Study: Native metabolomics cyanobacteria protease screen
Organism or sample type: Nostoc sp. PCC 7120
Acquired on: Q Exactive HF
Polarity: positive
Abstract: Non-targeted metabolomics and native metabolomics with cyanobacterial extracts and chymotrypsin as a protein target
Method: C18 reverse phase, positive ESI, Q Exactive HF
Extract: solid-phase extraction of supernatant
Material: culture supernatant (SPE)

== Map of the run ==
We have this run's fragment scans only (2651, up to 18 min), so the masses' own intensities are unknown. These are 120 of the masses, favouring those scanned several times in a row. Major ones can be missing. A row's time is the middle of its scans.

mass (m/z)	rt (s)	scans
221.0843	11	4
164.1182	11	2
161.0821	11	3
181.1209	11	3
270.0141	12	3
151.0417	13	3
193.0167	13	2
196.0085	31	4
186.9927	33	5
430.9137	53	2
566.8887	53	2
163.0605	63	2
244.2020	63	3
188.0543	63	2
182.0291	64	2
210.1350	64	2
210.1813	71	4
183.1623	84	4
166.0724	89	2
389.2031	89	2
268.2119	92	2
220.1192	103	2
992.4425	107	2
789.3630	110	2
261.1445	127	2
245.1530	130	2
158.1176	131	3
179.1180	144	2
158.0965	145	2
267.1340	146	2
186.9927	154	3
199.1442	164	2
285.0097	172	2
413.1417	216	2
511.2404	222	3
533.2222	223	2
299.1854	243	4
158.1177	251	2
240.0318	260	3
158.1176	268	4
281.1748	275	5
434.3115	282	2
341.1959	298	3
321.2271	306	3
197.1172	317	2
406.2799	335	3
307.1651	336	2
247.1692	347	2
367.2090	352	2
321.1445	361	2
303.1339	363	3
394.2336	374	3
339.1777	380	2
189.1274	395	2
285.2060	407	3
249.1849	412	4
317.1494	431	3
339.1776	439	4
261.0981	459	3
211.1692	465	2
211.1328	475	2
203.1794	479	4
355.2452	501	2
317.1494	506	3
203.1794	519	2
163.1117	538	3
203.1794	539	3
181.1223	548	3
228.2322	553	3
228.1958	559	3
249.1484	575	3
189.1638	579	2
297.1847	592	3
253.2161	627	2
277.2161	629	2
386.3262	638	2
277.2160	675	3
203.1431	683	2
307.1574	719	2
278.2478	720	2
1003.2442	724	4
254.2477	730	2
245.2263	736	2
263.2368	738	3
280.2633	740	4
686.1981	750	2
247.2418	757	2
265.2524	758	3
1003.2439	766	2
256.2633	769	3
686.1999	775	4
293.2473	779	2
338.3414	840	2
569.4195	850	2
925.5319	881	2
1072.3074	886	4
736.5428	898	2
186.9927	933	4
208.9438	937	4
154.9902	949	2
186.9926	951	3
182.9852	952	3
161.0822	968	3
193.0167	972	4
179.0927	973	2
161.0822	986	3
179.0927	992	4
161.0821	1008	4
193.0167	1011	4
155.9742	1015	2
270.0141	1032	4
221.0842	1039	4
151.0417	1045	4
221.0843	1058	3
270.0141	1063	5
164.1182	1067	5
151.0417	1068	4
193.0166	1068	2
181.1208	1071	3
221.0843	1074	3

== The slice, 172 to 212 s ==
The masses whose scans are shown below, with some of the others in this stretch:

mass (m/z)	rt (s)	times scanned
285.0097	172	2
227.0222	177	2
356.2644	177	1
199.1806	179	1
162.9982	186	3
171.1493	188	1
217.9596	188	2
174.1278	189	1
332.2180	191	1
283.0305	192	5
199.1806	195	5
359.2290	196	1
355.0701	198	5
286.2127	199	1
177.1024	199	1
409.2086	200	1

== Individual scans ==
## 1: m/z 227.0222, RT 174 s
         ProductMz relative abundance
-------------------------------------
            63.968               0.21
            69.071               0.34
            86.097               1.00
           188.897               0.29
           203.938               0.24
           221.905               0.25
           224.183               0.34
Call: Likely inorganic or metal-containing ion. A better scan would help confirm this.

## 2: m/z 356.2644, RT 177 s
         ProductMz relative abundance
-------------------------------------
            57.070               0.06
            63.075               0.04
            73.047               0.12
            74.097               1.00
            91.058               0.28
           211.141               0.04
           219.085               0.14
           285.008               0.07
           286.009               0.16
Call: By mass alone: 74.097 C4H12N+, 57.070 C4H9+.

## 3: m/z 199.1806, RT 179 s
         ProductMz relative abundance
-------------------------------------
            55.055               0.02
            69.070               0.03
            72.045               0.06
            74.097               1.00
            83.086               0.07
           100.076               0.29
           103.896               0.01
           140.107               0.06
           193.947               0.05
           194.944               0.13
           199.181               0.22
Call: C11H23N2O+; most likely C11H22N2O as [M+H]+. No structure assigned.
Possible structures for C11H22N2O [M+H]+ (probability):
3-cyclohexyl-1,1-diethylurea, CCN(CC)C(=O)NC1CCCCC1 (20%)
something else (80%)
Annotated peaks:
m/z 72.045 C3H6NO+
m/z 74.097 C4H12N+
m/z 83.086 C6H11+
m/z 100.076 C5H10NO+ (loss of C6H13N)
m/z 140.107 C8H14NO+ (loss of C3H9N)
m/z 199.181 precursor

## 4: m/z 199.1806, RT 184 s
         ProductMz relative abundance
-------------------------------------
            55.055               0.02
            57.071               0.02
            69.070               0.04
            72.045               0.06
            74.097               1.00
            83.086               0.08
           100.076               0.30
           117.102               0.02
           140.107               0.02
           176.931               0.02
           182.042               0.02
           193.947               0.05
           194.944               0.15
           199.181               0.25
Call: C11H23N2O+; most likely C11H22N2O as [M+H]+. No structure assigned.
Possible structures for C11H22N2O [M+H]+ (probability):
3-cyclohexyl-1,1-diethylurea, CCN(CC)C(=O)NC1CCCCC1 (20%)
something else (80%)
Annotated peaks:
m/z 72.045 C3H6NO+
m/z 74.097 C4H12N+
m/z 83.086 C6H11+
m/z 100.076 C5H10NO+ (loss of C6H13N)
m/z 199.181 precursor

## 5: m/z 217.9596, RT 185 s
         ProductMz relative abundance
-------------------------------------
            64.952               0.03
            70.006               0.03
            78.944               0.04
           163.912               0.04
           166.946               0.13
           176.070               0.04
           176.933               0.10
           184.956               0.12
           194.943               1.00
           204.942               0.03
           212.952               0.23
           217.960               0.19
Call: Likely inorganic or metal-containing ion.

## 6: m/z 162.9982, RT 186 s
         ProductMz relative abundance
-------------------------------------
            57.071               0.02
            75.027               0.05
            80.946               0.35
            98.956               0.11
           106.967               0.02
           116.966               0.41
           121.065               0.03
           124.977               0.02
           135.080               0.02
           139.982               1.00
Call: Likely inorganic or metal-containing ion.

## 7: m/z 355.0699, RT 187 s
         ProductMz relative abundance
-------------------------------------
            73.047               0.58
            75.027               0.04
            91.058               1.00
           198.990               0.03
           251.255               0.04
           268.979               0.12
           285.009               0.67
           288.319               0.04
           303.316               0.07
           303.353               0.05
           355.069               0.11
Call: Likely siloxane background ion.

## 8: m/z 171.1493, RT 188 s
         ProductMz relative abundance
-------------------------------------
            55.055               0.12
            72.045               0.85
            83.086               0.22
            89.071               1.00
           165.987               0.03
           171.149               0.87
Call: C9H19N2O+; most likely C9H18N2O as [M+H]+. No structure assigned.
Possible structures for C9H18N2O [M+H]+ (probability):
3-Cyclohexyl-1,1-dimethylurea, CN(C)C(=O)NC1CCCCC1 (28%)
something else (72%)
Annotated peaks:
m/z 55.055 C4H7+
m/z 72.045 C3H6NO+ (loss of C6H13N)
m/z 83.086 C6H11+ (loss of C3H8N2O)
m/z 89.071 C3H9N2O+ (loss of C6H10)
m/z 171.149 precursor

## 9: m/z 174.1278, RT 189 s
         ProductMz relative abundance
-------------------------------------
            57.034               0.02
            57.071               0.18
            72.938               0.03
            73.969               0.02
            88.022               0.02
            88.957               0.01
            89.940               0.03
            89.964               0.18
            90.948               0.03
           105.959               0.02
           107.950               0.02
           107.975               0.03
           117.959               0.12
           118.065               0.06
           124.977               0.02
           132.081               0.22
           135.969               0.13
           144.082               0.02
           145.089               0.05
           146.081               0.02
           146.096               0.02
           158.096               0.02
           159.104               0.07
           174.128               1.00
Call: [M+H]+ of C12H15N; best candidate, uncertain: 2,2,4-Trimethyl-1,2-dihydroquinoline, CC1=CC(C)(C)Nc2ccccc21.
Possible structures for C12H15N [M+H]+ (probability):
2,2,4-Trimethyl-1,2-dihydroquinoline, CC1=CC(C)(C)Nc2ccccc21 (64%)
3-tert-butyl-1H-indole, CC(C)(C)c1c[nH]c2ccccc12 (6%)
2-tert-butyl-3H-indole, CC(C)(C)C1=Nc2ccccc2C1 (4%)
something else (26%)
Annotated peaks:
m/z 57.071 C4H9+
m/z 118.065 C8H8N+ (loss of C4H8)
m/z 132.081 C9H10N+ (loss of C3H6)
m/z 144.082 C10H10N+ (loss of C2H6)
m/z 145.089 C10H11N+•
m/z 146.096 C10H12N+ (loss of C2H4)
m/z 158.096 C11H12N+ (loss of CH4)
m/z 159.104 C11H13N+•
m/z 174.128 precursor

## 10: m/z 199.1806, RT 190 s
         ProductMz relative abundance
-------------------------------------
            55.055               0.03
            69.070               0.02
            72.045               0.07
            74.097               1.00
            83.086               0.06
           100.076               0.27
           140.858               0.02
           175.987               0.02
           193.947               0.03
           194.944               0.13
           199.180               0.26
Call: C11H23N2O+; most likely C11H22N2O as [M+H]+. No structure assigned.
Possible structures for C11H22N2O [M+H]+ (probability):
3-cyclohexyl-1,1-diethylurea, CCN(CC)C(=O)NC1CCCCC1 (20%)
something else (80%)
Annotated peaks:
m/z 72.045 C3H6NO+
m/z 74.097 C4H12N+
m/z 83.086 C6H11+
m/z 100.076 C5H10NO+ (loss of C6H13N)
m/z 199.180 precursor

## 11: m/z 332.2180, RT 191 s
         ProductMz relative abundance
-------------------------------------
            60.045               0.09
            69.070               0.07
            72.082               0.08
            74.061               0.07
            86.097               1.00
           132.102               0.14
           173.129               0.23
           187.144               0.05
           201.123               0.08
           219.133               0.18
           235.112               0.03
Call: C15H30N3O5+; most likely C15H29N3O5 as [M+H]+. No structure assigned.
Possible structures for C15H29N3O5 [M+H]+ (probability):
Ile-Ser-Ile, CCC(C)C(N)C(=O)NC(CO)C(=O)NC(C(=O)O)C(C)CC (11%)
Leu-Ser-Leu, CC(C)CC(N)C(=O)NC(CO)C(=O)NC(CC(C)C)C(=O)O (6%)
Ile-Ser-Leu, CCC(C)C(N)C(=O)NC(CO)C(=O)NC(CC(C)C)C(=O)O (4%)
Leu-Ser-Ile, CCC(C)C(NC(=O)C(CO)NC(=O)C(N)CC(C)C)C(=O)O (4%)
something else (75%)
Annotated peaks:
m/z 60.045 C2H6NO+
m/z 69.070 C5H9+
m/z 72.082 C4H10N+
m/z 74.061 C3H8NO+
m/z 86.097 C5H12N+
m/z 132.102 C6H14NO2+
m/z 173.129 C8H17N2O2+
m/z 187.144 C9H19N2O2+
m/z 201.123 C9H17N2O3+

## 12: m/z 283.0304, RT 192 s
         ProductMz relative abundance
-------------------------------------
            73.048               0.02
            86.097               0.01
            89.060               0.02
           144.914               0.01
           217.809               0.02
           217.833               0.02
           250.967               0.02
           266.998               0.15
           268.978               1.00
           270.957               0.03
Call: Likely inorganic or metal-containing ion.

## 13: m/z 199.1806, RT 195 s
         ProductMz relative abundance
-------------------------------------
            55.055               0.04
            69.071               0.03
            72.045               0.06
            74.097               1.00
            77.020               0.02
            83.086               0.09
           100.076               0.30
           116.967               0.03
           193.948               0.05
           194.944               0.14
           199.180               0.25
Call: C11H23N2O+; most likely C11H22N2O as [M+H]+. No structure assigned. Likely class: Organic carbonic acids and derivatives.
Possible structures for C11H22N2O [M+H]+ (probability):
3-cyclohexyl-1,1-diethylurea, CCN(CC)C(=O)NC1CCCCC1 (20%)
something else (80%)
Annotated peaks:
m/z 72.045 C3H6NO+
m/z 74.097 C4H12N+
m/z 83.086 C6H11+
m/z 100.076 C5H10NO+ (loss of C6H13N)
m/z 199.180 precursor

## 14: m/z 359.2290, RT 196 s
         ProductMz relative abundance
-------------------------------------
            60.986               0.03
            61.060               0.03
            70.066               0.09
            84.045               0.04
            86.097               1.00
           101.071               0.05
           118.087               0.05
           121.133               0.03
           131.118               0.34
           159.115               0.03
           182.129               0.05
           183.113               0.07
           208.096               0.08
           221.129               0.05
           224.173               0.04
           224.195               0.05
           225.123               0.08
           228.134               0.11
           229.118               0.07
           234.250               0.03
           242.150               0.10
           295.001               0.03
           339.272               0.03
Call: C16H31N4O5+; most likely C16H30N4O5 as [M+H]+. No structure assigned. Likely class: Carboxylic acids and derivatives.
Possible structures for C16H30N4O5 [M+H]+ (probability):
Ile-Gln-Val, CCC(C)C(N)C(=O)NC(CCC(N)=O)C(=O)NC(C(=O)O)C(C)C (19%)
Leu-Gln-Val, CC(C)CC(N)C(=O)NC(CCC(N)=O)C(=O)NC(C(=O)O)C(C)C (11%)
something else (70%)
Annotated peaks:
m/z 70.066 C4H8N+
m/z 86.097 C5H12N+
m/z 101.071 C4H9N2O+
m/z 118.087 C5H12NO2+
m/z 131.118 C6H15N2O+
m/z 182.129 C9H16N3O+
m/z 183.113 C9H15N2O2+
m/z 225.123 C11H17N2O3+
m/z 228.134 C10H18N3O3+
m/z 229.118 C10H17N2O4+
m/z 242.150 C11H20N3O3+

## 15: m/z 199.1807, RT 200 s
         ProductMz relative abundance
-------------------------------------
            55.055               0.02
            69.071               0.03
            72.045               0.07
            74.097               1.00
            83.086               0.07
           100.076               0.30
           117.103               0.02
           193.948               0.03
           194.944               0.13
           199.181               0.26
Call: C11H23N2O+; most likely C11H22N2O as [M+H]+. No structure assigned. Likely class: Organic carbonic acids and derivatives.
Possible structures for C11H22N2O [M+H]+ (probability):
3-cyclohexyl-1,1-diethylurea, CCN(CC)C(=O)NC1CCCCC1 (20%)
something else (80%)
Annotated peaks:
m/z 72.045 C3H6NO+
m/z 74.097 C4H12N+
m/z 83.086 C6H11+
m/z 100.076 C5H10NO+ (loss of C6H13N)
m/z 199.181 precursor

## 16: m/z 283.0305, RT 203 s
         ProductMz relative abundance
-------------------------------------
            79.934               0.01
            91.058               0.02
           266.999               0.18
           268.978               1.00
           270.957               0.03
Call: Likely inorganic or metal-containing ion.

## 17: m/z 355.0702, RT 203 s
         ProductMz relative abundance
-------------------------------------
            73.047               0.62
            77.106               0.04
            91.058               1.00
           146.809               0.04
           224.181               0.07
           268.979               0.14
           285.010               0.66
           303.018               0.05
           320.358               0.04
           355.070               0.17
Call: Likely siloxane background ion.

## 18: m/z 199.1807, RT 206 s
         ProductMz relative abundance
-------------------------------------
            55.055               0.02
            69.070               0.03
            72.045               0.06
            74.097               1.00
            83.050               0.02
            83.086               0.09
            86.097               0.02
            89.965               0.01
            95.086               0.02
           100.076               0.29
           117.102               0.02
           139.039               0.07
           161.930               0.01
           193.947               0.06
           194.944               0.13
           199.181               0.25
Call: C11H23N2O+; most likely C11H22N2O as [M+H]+. No structure assigned. Likely class: Organic carbonic acids and derivatives.
Possible structures for C11H22N2O [M+H]+ (probability):
3-cyclohexyl-1,1-diethylurea, CCN(CC)C(=O)NC1CCCCC1 (20%)
something else (80%)
Annotated peaks:
m/z 72.045 C3H6NO+
m/z 74.097 C4H12N+
m/z 83.086 C6H11+
m/z 100.076 C5H10NO+ (loss of C6H13N)
m/z 199.181 precursor

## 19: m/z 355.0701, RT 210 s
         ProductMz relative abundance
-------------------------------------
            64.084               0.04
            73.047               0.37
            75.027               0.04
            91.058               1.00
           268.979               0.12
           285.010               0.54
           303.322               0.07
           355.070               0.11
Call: Likely siloxane background ion.

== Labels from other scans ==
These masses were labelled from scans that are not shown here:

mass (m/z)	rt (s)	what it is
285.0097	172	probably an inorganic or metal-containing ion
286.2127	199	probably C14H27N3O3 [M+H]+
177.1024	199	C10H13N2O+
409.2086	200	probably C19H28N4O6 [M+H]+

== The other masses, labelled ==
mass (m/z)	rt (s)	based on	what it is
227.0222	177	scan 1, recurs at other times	probably an inorganic or metal-containing ion (perhaps background, or a peak's tail)
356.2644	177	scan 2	unassigned
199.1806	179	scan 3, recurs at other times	probably C11H22N2O [M+H]+ (perhaps background, or a peak's tail)
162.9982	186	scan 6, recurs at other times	probably an inorganic or metal-containing ion (perhaps background, or a peak's tail)
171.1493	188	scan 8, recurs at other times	probably C9H18N2O [M+H]+ (perhaps background, or a peak's tail)
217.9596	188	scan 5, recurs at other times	probably an inorganic or metal-containing ion (perhaps background, or a peak's tail)
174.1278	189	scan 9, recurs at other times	tentatively 2,2,4-Trimethyl-1,2-dihydroquinoline, C12H15N [M+H]+, usually a lab contaminant (perhaps background, or a peak's tail)
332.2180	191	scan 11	probably C15H29N3O5 [M+H]+
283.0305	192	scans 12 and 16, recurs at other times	probably an inorganic or metal-containing ion (perhaps background, or a peak's tail)
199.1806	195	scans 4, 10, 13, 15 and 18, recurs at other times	probably C11H22N2O [M+H]+ (perhaps background, or a peak's tail)
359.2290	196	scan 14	probably C16H30N4O5 [M+H]+
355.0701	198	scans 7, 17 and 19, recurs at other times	probably a siloxane background ion (perhaps background, or a peak's tail)